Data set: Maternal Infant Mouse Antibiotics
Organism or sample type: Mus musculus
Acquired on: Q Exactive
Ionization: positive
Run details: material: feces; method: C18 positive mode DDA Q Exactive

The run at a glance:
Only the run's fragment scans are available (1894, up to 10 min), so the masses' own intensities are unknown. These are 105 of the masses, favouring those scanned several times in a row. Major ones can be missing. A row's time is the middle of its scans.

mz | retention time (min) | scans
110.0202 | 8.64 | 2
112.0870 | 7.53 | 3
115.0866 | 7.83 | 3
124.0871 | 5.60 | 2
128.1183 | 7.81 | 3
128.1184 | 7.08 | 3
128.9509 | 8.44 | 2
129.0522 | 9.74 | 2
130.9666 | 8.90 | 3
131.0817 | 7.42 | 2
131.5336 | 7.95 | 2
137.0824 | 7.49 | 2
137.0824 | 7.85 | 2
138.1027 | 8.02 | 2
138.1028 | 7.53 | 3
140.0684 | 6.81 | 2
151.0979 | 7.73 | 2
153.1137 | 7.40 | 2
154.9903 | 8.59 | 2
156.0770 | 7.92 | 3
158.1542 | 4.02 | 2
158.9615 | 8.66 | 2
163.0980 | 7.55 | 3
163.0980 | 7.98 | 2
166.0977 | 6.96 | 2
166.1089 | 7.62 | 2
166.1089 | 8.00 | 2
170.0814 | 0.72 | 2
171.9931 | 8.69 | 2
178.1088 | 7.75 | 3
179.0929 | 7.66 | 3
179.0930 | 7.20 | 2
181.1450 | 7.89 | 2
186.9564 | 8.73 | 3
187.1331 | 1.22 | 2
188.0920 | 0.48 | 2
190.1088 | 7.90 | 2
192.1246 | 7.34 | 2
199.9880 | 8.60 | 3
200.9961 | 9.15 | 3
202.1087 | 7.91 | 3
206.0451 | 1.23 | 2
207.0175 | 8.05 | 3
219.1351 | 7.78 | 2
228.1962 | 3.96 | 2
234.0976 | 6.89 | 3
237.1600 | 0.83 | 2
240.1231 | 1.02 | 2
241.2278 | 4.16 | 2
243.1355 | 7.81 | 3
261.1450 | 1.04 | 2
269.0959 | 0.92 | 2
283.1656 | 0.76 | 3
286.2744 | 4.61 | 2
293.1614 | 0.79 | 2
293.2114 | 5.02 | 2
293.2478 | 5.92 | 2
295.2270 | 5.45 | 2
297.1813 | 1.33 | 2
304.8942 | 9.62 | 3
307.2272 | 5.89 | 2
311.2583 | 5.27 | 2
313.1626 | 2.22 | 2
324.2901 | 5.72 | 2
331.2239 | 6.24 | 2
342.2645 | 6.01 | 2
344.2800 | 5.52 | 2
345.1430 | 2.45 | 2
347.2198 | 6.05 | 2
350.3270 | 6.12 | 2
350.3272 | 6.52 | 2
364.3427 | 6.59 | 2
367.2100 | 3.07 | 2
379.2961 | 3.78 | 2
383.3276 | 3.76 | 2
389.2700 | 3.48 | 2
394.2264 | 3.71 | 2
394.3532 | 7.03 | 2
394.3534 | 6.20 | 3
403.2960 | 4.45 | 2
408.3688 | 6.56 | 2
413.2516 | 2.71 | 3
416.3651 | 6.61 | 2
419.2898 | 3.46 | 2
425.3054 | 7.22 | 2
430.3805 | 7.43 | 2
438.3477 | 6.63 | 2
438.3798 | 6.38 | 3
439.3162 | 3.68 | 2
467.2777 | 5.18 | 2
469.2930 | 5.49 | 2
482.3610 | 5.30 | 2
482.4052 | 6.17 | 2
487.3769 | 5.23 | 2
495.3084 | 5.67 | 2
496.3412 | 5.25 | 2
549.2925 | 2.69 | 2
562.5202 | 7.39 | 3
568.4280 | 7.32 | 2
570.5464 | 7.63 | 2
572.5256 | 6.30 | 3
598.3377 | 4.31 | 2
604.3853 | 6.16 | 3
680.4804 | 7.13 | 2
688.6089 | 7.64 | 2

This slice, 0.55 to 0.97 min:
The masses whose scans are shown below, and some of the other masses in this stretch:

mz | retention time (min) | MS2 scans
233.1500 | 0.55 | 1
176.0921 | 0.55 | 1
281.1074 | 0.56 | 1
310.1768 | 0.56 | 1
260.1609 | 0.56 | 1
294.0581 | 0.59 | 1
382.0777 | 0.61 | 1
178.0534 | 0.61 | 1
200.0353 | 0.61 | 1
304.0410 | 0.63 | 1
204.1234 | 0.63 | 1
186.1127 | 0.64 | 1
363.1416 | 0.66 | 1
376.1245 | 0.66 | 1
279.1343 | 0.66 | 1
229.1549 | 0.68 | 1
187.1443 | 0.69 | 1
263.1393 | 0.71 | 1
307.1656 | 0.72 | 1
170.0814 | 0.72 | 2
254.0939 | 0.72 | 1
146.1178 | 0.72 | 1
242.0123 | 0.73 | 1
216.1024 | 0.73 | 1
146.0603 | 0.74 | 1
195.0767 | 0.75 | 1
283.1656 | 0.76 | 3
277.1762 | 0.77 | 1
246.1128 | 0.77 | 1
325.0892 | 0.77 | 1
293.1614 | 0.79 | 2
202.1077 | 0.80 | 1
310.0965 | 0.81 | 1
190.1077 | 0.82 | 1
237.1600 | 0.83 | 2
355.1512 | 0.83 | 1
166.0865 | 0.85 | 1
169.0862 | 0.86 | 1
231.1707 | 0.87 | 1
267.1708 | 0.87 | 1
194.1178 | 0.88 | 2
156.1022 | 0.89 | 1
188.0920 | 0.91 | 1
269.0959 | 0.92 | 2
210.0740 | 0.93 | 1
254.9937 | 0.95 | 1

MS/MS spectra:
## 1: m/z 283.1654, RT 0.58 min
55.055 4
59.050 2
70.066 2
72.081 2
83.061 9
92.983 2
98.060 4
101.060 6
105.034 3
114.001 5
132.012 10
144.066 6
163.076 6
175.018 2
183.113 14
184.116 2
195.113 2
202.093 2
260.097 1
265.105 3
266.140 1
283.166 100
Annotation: Ion formula probably C14H23N2O4+.
Annotated peaks:
  55.055: C4H7+
  59.050: C3H7O+
  70.066: C4H8N+
  72.081: C4H10N+
  83.061: C4H7N2+
  98.060: C5H8NO+
  101.060: C5H9O2+
  105.034: C7H5O+
  144.066: C6H10NO3+
  163.076: C10H11O2+
  183.113: C9H15N2O2+
  195.113: C10H15N2O2+ (loss of C4H8O2)
  283.166: C14H23N2O4+ (precursor)

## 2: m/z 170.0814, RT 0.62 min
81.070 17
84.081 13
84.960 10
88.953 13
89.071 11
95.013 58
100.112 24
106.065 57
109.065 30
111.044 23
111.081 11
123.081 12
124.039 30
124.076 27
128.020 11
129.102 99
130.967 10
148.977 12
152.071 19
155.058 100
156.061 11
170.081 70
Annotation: The ion is C8H12NO3+. Possibly formed in the source.
Annotated peaks:
  81.070: C6H9+ (loss of C2H3NO3)
  84.081: C5H10N+ (loss of C3H2O3)
  95.013: C5H3O2+ (loss of C3H9NO)
  106.065: C7H8N+ (loss of CH2O2 + H2O)
  109.065: C7H9O+ (loss of CH3NO2)
  111.044: C6H7O2+ (loss of C2H5NO)
  111.081: C7H11O+ (loss of CHNO2)
  124.039: C6H6NO2+ (loss of C2H6O)
  124.076: C7H10NO+ (loss of CH2O2)
  152.071: C8H10NO2+ (loss of H2O)
  155.058: C7H9NO3+•
  170.081: C8H12NO3+ (precursor)

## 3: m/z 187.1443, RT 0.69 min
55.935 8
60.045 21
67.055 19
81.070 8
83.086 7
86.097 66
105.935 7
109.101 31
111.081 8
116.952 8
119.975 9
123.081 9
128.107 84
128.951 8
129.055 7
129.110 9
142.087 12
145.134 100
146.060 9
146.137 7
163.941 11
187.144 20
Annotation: Tentative: N-(5-acetamidopentyl)acetamide (C9H18N2O2, [M+H]+), CC(=O)NCCCCCNC(C)=O, or a close isomer.
Annotated peaks:
  60.045: C2H6NO+
  86.097: C5H12N+
  128.107: C7H14NO+ (loss of C2H5NO)
  145.134: C7H17N2O+ (loss of C2H2O)
  187.144: C9H19N2O2+ (precursor)

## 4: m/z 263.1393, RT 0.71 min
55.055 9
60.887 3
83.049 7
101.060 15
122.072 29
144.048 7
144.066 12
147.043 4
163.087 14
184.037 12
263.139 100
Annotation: Ion formula probably C14H19N2O3+. Another ion of the same compound would help confirm this.

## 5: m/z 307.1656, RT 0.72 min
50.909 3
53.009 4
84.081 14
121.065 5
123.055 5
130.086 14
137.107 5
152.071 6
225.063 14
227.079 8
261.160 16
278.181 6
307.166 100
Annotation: Likely formula C16H22N2O4 ([M+H]+, ion C16H23N2O4+).
Annotated peaks:
  84.081: C5H10N+
  121.065: C8H9O+
  123.055: C6H7N2O+
  130.086: C6H12NO2+
  137.107: C8H13N2+
  152.071: C8H10NO2+
  261.160: C15H21N2O2+ (loss of CH2O2)
  307.166: C16H23N2O4+ (precursor)

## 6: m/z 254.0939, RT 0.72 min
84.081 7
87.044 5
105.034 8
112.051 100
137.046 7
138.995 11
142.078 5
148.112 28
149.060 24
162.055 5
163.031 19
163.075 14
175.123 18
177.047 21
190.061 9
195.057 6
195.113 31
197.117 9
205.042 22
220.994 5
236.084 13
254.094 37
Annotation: Mass differences fit H2O to 236.084, C3H9NO2 to 163.031. Low-mass fragments fit 148.112 C10H14N+, 84.081 C5H10N+. Formula: undetermined. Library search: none.

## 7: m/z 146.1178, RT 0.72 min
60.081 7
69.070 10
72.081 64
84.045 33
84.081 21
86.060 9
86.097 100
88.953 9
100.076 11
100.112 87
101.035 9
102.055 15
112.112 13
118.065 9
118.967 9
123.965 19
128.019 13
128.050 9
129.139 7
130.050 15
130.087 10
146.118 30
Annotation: The ion is C7H16NO2+. Class: Carboxylic acids and derivatives.
Annotated peaks:
  60.081: C3H10N+ (loss of C4H6O2)
  69.070: C5H9+ (loss of C2H7NO2)
  72.081: C4H10N+ (loss of C3H6O2)
  84.045: C4H6NO+
  84.081: C5H10N+ (loss of C2H6O2)
  86.060: C4H8NO+ (loss of C3H8O)
  86.097: C5H12N+ (loss of C2H4O2)
  100.076: C5H10NO+ (loss of C2H6O)
  100.112: C6H14N+ (loss of CH2O2)
  102.055: C4H8NO2+ (loss of C3H8)
  130.087: C6H12NO2+ (loss of CH4)
  146.118: C7H16NO2+ (precursor)

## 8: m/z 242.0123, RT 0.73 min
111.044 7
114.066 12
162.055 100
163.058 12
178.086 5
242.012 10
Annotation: Ion formula probably C9H8NO5S+.
Annotated peaks:
  111.044: C6H7O2+
  162.055: C9H8NO2+ (loss of SO3)
  242.012: C9H8NO5S+ (precursor)

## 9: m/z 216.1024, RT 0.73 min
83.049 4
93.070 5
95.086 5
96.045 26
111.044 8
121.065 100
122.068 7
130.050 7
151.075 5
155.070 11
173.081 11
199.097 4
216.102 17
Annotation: Ion formula probably C13H14NO2+.
Annotated peaks:
  83.049: C5H7O+
  93.070: C7H9+
  95.086: C7H11+
  96.045: C5H6NO+
  111.044: C6H7O2+
  121.065: C8H9O+ (loss of C5H5NO)
  151.075: C9H11O2+ (loss of C4H3N)
  216.102: C13H14NO2+ (precursor)

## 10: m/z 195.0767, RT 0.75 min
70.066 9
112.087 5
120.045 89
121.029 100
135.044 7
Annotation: [M+H]+ of C9H10N2O3; best candidate, uncertain: 4-Aminohippuric acid, Nc1ccc(C(=O)NCC(=O)O)cc1.
Structure candidates for C9H10N2O3 [M+H]+, most likely first:
  0.58 4-Aminohippuric acid, Nc1ccc(C(=O)NCC(=O)O)cc1
  0.42 something else
Annotated peaks:
  70.066: C4H8N+
  120.045: C7H6NO+ (loss of C2H5NO2)
  121.029: C7H5O2+ (loss of C2H6N2O)
  135.044: C8H7O2+ (loss of CH4N2O)

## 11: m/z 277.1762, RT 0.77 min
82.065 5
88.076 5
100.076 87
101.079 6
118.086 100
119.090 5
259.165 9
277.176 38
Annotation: Likely formula C12H24N2O5 ([M+H]+, ion C12H25N2O5+). Class: Carboxylic acids and derivatives.
Annotated peaks:
  82.065: C5H8N+
  88.076: C4H10NO+
  100.076: C5H10NO+
  118.086: C5H12NO2+
  259.165: C12H23N2O4+ (loss of H2O)
  277.176: C12H25N2O5+ (precursor)

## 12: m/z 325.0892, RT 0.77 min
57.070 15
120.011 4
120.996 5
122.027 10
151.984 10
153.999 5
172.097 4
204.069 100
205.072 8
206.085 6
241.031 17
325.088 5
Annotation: Likely formula C11H20N2O5S2 ([M+H]+, ion C11H21N2O5S2+). Class: Carboxylic acids and derivatives.
Structure candidates for C11H20N2O5S2 [M+H]+, most likely first:
  0.22 CCCCC(=O)NC(CSSCC(N)C(=O)O)C(=O)O (in silico)
  0.78 something else
Annotated peaks:
  57.070: C4H9+
  120.011: C3H6NO2S+
  120.996: C3H5O3S+
  122.027: C3H8NO2S+
  151.984: C3H6NO2S2+
  153.999: C3H8NO2S2+
  172.097: C8H14NO3+
  204.069: C8H14NO3S+
  206.085: C8H16NO3S+
  241.031: C6H13N2O4S2+ (loss of C5H8O)
  325.088: C11H21N2O5S2+ (precursor)

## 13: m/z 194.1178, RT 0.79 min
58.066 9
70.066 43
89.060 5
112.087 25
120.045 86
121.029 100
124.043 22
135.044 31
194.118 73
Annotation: The ion is C11H16NO2+.
Structure candidates for C11H15NO2 [M+H]+, most likely first:
  0.26 Butyl 4-aminobenzoate, CCCCOC(=O)c1ccc(N)cc1
  0.06 Butyl anthranilate, CCCCOC(=O)c1ccccc1N
  0.05 Isobutyl anthranilate, CC(C)COC(=O)c1ccccc1N
  0.63 something else
Annotated peaks:
  58.066: C3H8N+
  70.066: C4H8N+
  120.045: C7H6NO+ (loss of C4H10O)
  121.029: C7H5O2+ (loss of C4H11N)
  135.044: C8H7O2+ (loss of C3H9N)
  194.118: C11H16NO2+ (precursor)

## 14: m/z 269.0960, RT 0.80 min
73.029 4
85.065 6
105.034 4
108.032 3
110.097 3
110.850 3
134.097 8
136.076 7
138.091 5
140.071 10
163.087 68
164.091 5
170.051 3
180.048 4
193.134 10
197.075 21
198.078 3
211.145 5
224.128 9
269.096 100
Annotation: Ranked ion formulas (unconfirmed): C12H17N2O3S+, score 0.65. If right, neutral C12H16N2O3S, [M+H]+. Under C12H17N2O3S+: fragment formulas: 197.075 C9H13N2OS+, 193.134 C11H17N2O+, 180.048 C9H10NOS+, 163.087 C9H11N2O+, 140.071 C7H10NO2+, 138.091 C8H12NO+, 136.076 C8H10NO+, 134.097 C9H12N+, 110.097 C7H12N+, 105.034 C7H5O+, 85.065 C5H9O+, 73.029 C3H5O2+. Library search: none.

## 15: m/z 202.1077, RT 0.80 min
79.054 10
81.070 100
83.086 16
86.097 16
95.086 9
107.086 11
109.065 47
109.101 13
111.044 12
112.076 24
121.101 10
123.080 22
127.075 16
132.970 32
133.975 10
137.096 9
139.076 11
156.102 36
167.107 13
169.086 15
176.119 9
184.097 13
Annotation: The ion is C9H16NO4+.
Annotated peaks:
  79.054: C6H7+
  81.070: C6H9+
  83.086: C6H11+
  86.097: C5H12N+
  95.086: C7H11+
  107.086: C8H11+ (loss of CH5NO4)
  109.065: C7H9O+ (loss of C2H7NO3)
  109.101: C8H13+ (loss of CH3NO4)
  111.044: C6H7O2+ (loss of C3H9NO2)
  112.076: C6H10NO+ (loss of C3H6O3)
  123.080: C8H11O+ (loss of CH5NO3)
  127.075: C7H11O2+ (loss of C2H5NO2)
  139.076: C8H11O2+ (loss of CH5NO2)
  156.102: C8H14NO2+ (loss of CH2O2)
  184.097: C9H14NO3+ (loss of H2O)

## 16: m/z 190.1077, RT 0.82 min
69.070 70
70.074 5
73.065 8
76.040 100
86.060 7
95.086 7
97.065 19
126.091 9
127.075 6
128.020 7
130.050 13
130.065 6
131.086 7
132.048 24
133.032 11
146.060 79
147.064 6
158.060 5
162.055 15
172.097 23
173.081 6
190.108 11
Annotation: The ion is C8H16NO4+.
Annotated peaks:
  69.070: C5H9+
  73.065: C4H9O+
  76.040: C2H6NO2+
  86.060: C4H8NO+
  95.086: C7H11+ (loss of CH5NO4)
  97.065: C6H9O+ (loss of C2H7NO3)
  126.091: C7H12NO+ (loss of CH2O2 + H2O)
  127.075: C7H11O2+ (loss of CH5NO2)
  130.050: C5H8NO3+ (loss of C3H8O)
  172.097: C8H14NO3+ (loss of H2O)
  173.081: C8H13O4+ (loss of NH3)
  190.108: C8H16NO4+ (precursor)

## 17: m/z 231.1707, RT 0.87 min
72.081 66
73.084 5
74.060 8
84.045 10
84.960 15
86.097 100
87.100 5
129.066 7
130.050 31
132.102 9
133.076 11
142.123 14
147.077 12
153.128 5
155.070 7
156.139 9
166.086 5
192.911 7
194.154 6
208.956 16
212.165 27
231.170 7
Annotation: Likely formula C11H22N2O3 ([M+H]+, ion C11H23N2O3+).
Structure candidates for C11H22N2O3 [M+H]+, most likely first:
  0.11 Valylleucine, CC(C)CC(NC(=O)C(N)C(C)C)C(=O)O
  0.09 Leucylvaline, CC(C)CC(N)C(=O)NC(C(=O)O)C(C)C
  0.80 something else
Annotated peaks:
  72.081: C4H10N+
  74.060: C3H8NO+
  84.045: C4H6NO+
  86.097: C5H12N+
  129.066: C5H9N2O2+
  130.050: C5H8NO3+
  132.102: C6H14NO2+ (loss of C5H9NO)
  133.076: C8H9N2+
  142.123: C8H16NO+ (loss of C3H7NO2)
  147.077: C5H11N2O3+ (loss of C6H12)
  153.128: C10H17O+ (loss of CH6N2O2)
  156.139: C9H18NO+ (loss of C2H5NO2)
  231.170: C11H23N2O3+ (precursor)

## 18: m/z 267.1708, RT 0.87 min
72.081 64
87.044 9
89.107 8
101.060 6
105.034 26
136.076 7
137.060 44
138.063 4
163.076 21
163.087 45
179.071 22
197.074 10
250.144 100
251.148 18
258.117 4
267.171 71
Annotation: Likely formula C14H22N2O3 ([M+H]+, ion C14H23N2O3+).
Structure candidates for C14H22N2O3 [M+H]+, most likely first:
  0.32 COc1cc(CCC(=O)NCCCCN)ccc1O
  0.07 COc1ccc(CCC(=O)NCCCCN)cc1O (in silico)
  0.61 something else
Annotated peaks:
  72.081: C4H10N+
  87.044: C4H7O2+
  89.107: C4H13N2+
  101.060: C5H9O2+
  105.034: C7H5O+
  136.076: C8H10NO+
  137.060: C8H9O2+
  163.076: C10H11O2+
  163.087: C9H11N2O+
  179.071: C10H11O3+ (loss of C4H12N2)
  250.144: C14H20NO3+ (loss of NH3)
  267.171: C14H23N2O3+ (precursor)

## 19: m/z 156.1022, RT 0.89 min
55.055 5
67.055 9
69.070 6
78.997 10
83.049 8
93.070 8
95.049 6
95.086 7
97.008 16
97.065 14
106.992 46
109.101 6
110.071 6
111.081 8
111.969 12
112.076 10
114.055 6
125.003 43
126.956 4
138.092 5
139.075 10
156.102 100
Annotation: Likely formula C8H13NO2 ([M+H]+, ion C8H14NO2+). Some main peaks are unassigned, so the spectrum may be mixed.

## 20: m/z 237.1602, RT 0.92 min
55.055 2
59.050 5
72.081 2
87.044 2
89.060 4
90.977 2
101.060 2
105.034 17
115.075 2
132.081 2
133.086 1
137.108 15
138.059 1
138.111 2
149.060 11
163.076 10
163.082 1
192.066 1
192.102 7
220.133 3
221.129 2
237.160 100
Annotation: Ion formula probably C13H21N2O2+.
Annotated peaks:
  55.055: C4H7+
  59.050: C3H7O+
  72.081: C4H10N+
  87.044: C4H7O2+
  101.060: C5H9O2+
  105.034: C7H5O+
  115.075: C6H11O2+
  132.081: C9H10N+
  137.108: C8H13N2+
  149.060: C9H9O2+ (loss of C4H12N2)
  163.076: C10H11O2+ (loss of C3H10N2)
  192.102: C11H14NO2+ (loss of C2H7N)
  220.133: C13H18NO2+ (loss of NH3)
  221.129: C12H17N2O2+ (loss of CH4)
  237.160: C13H21N2O2+ (precursor)

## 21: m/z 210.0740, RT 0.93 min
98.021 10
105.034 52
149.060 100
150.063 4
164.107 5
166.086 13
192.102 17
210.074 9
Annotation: The ion is C8H13NNaO4+. Another ion of the same compound would help confirm this. Some main peaks are unassigned, so the spectrum may be mixed.

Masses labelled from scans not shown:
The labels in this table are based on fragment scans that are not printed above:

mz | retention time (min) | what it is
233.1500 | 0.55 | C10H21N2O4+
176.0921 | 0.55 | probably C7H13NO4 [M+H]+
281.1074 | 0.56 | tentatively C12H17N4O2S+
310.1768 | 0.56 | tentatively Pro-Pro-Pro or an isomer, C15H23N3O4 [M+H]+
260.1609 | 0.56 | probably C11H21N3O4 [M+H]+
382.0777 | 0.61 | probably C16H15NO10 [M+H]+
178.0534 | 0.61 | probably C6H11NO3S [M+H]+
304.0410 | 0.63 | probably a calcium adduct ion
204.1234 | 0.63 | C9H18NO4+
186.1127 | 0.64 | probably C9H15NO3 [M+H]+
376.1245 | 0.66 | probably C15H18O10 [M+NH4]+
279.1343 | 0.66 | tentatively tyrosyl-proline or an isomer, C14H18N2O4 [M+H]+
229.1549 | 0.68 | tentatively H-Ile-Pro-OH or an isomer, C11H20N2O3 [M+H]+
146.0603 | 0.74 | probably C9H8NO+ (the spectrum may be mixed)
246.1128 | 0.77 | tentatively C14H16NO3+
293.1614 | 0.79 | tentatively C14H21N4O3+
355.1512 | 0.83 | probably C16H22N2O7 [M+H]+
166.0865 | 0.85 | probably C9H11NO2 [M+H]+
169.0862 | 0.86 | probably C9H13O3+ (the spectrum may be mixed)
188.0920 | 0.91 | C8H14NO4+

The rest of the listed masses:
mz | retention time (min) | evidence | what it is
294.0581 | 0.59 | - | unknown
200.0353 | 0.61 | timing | probably [M+Na]+ of the molecule that gives 178.0534 (C6H11NO3S)
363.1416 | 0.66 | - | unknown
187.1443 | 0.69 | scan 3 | tentatively N-(5-acetamidopentyl)acetamide or an isomer, C9H18N2O2 [M+H]+
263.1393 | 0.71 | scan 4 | tentatively C14H19N2O3+
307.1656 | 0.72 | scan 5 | probably C16H22N2O4 [M+H]+
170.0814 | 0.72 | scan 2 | C8H12NO3+
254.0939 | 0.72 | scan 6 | unknown
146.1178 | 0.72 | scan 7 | C7H16NO2+
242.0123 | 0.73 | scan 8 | tentatively C9H8NO5S+
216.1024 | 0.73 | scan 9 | tentatively C13H14NO2+
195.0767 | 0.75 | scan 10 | tentatively 4-Aminohippuric acid, C9H10N2O3 [M+H]+
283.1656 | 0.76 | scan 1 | tentatively C14H23N2O4+
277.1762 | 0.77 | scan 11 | probably C12H24N2O5 [M+H]+
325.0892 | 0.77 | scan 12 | probably C11H20N2O5S2 [M+H]+
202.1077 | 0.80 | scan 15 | C9H16NO4+
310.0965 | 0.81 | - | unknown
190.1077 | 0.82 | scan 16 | C8H16NO4+
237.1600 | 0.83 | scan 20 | tentatively C13H21N2O2+
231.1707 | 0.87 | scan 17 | probably C11H22N2O3 [M+H]+
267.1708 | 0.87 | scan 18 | probably C14H22N2O3 [M+H]+
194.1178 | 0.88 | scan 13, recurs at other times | C11H16NO2+ (perhaps background, or a peak's tail)
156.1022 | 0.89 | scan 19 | probably C8H13NO2 [M+H]+ (the spectrum may be mixed)
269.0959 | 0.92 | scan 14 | unknown
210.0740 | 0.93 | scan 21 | probably C8H13NNaO4+ (the spectrum may be mixed)
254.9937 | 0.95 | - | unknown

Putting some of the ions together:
- At 0.61 min, 2 masses probably come from one molecule, C6H11NO3S: 178.0534 [M+H]+ and 200.0353 [M+Na]+.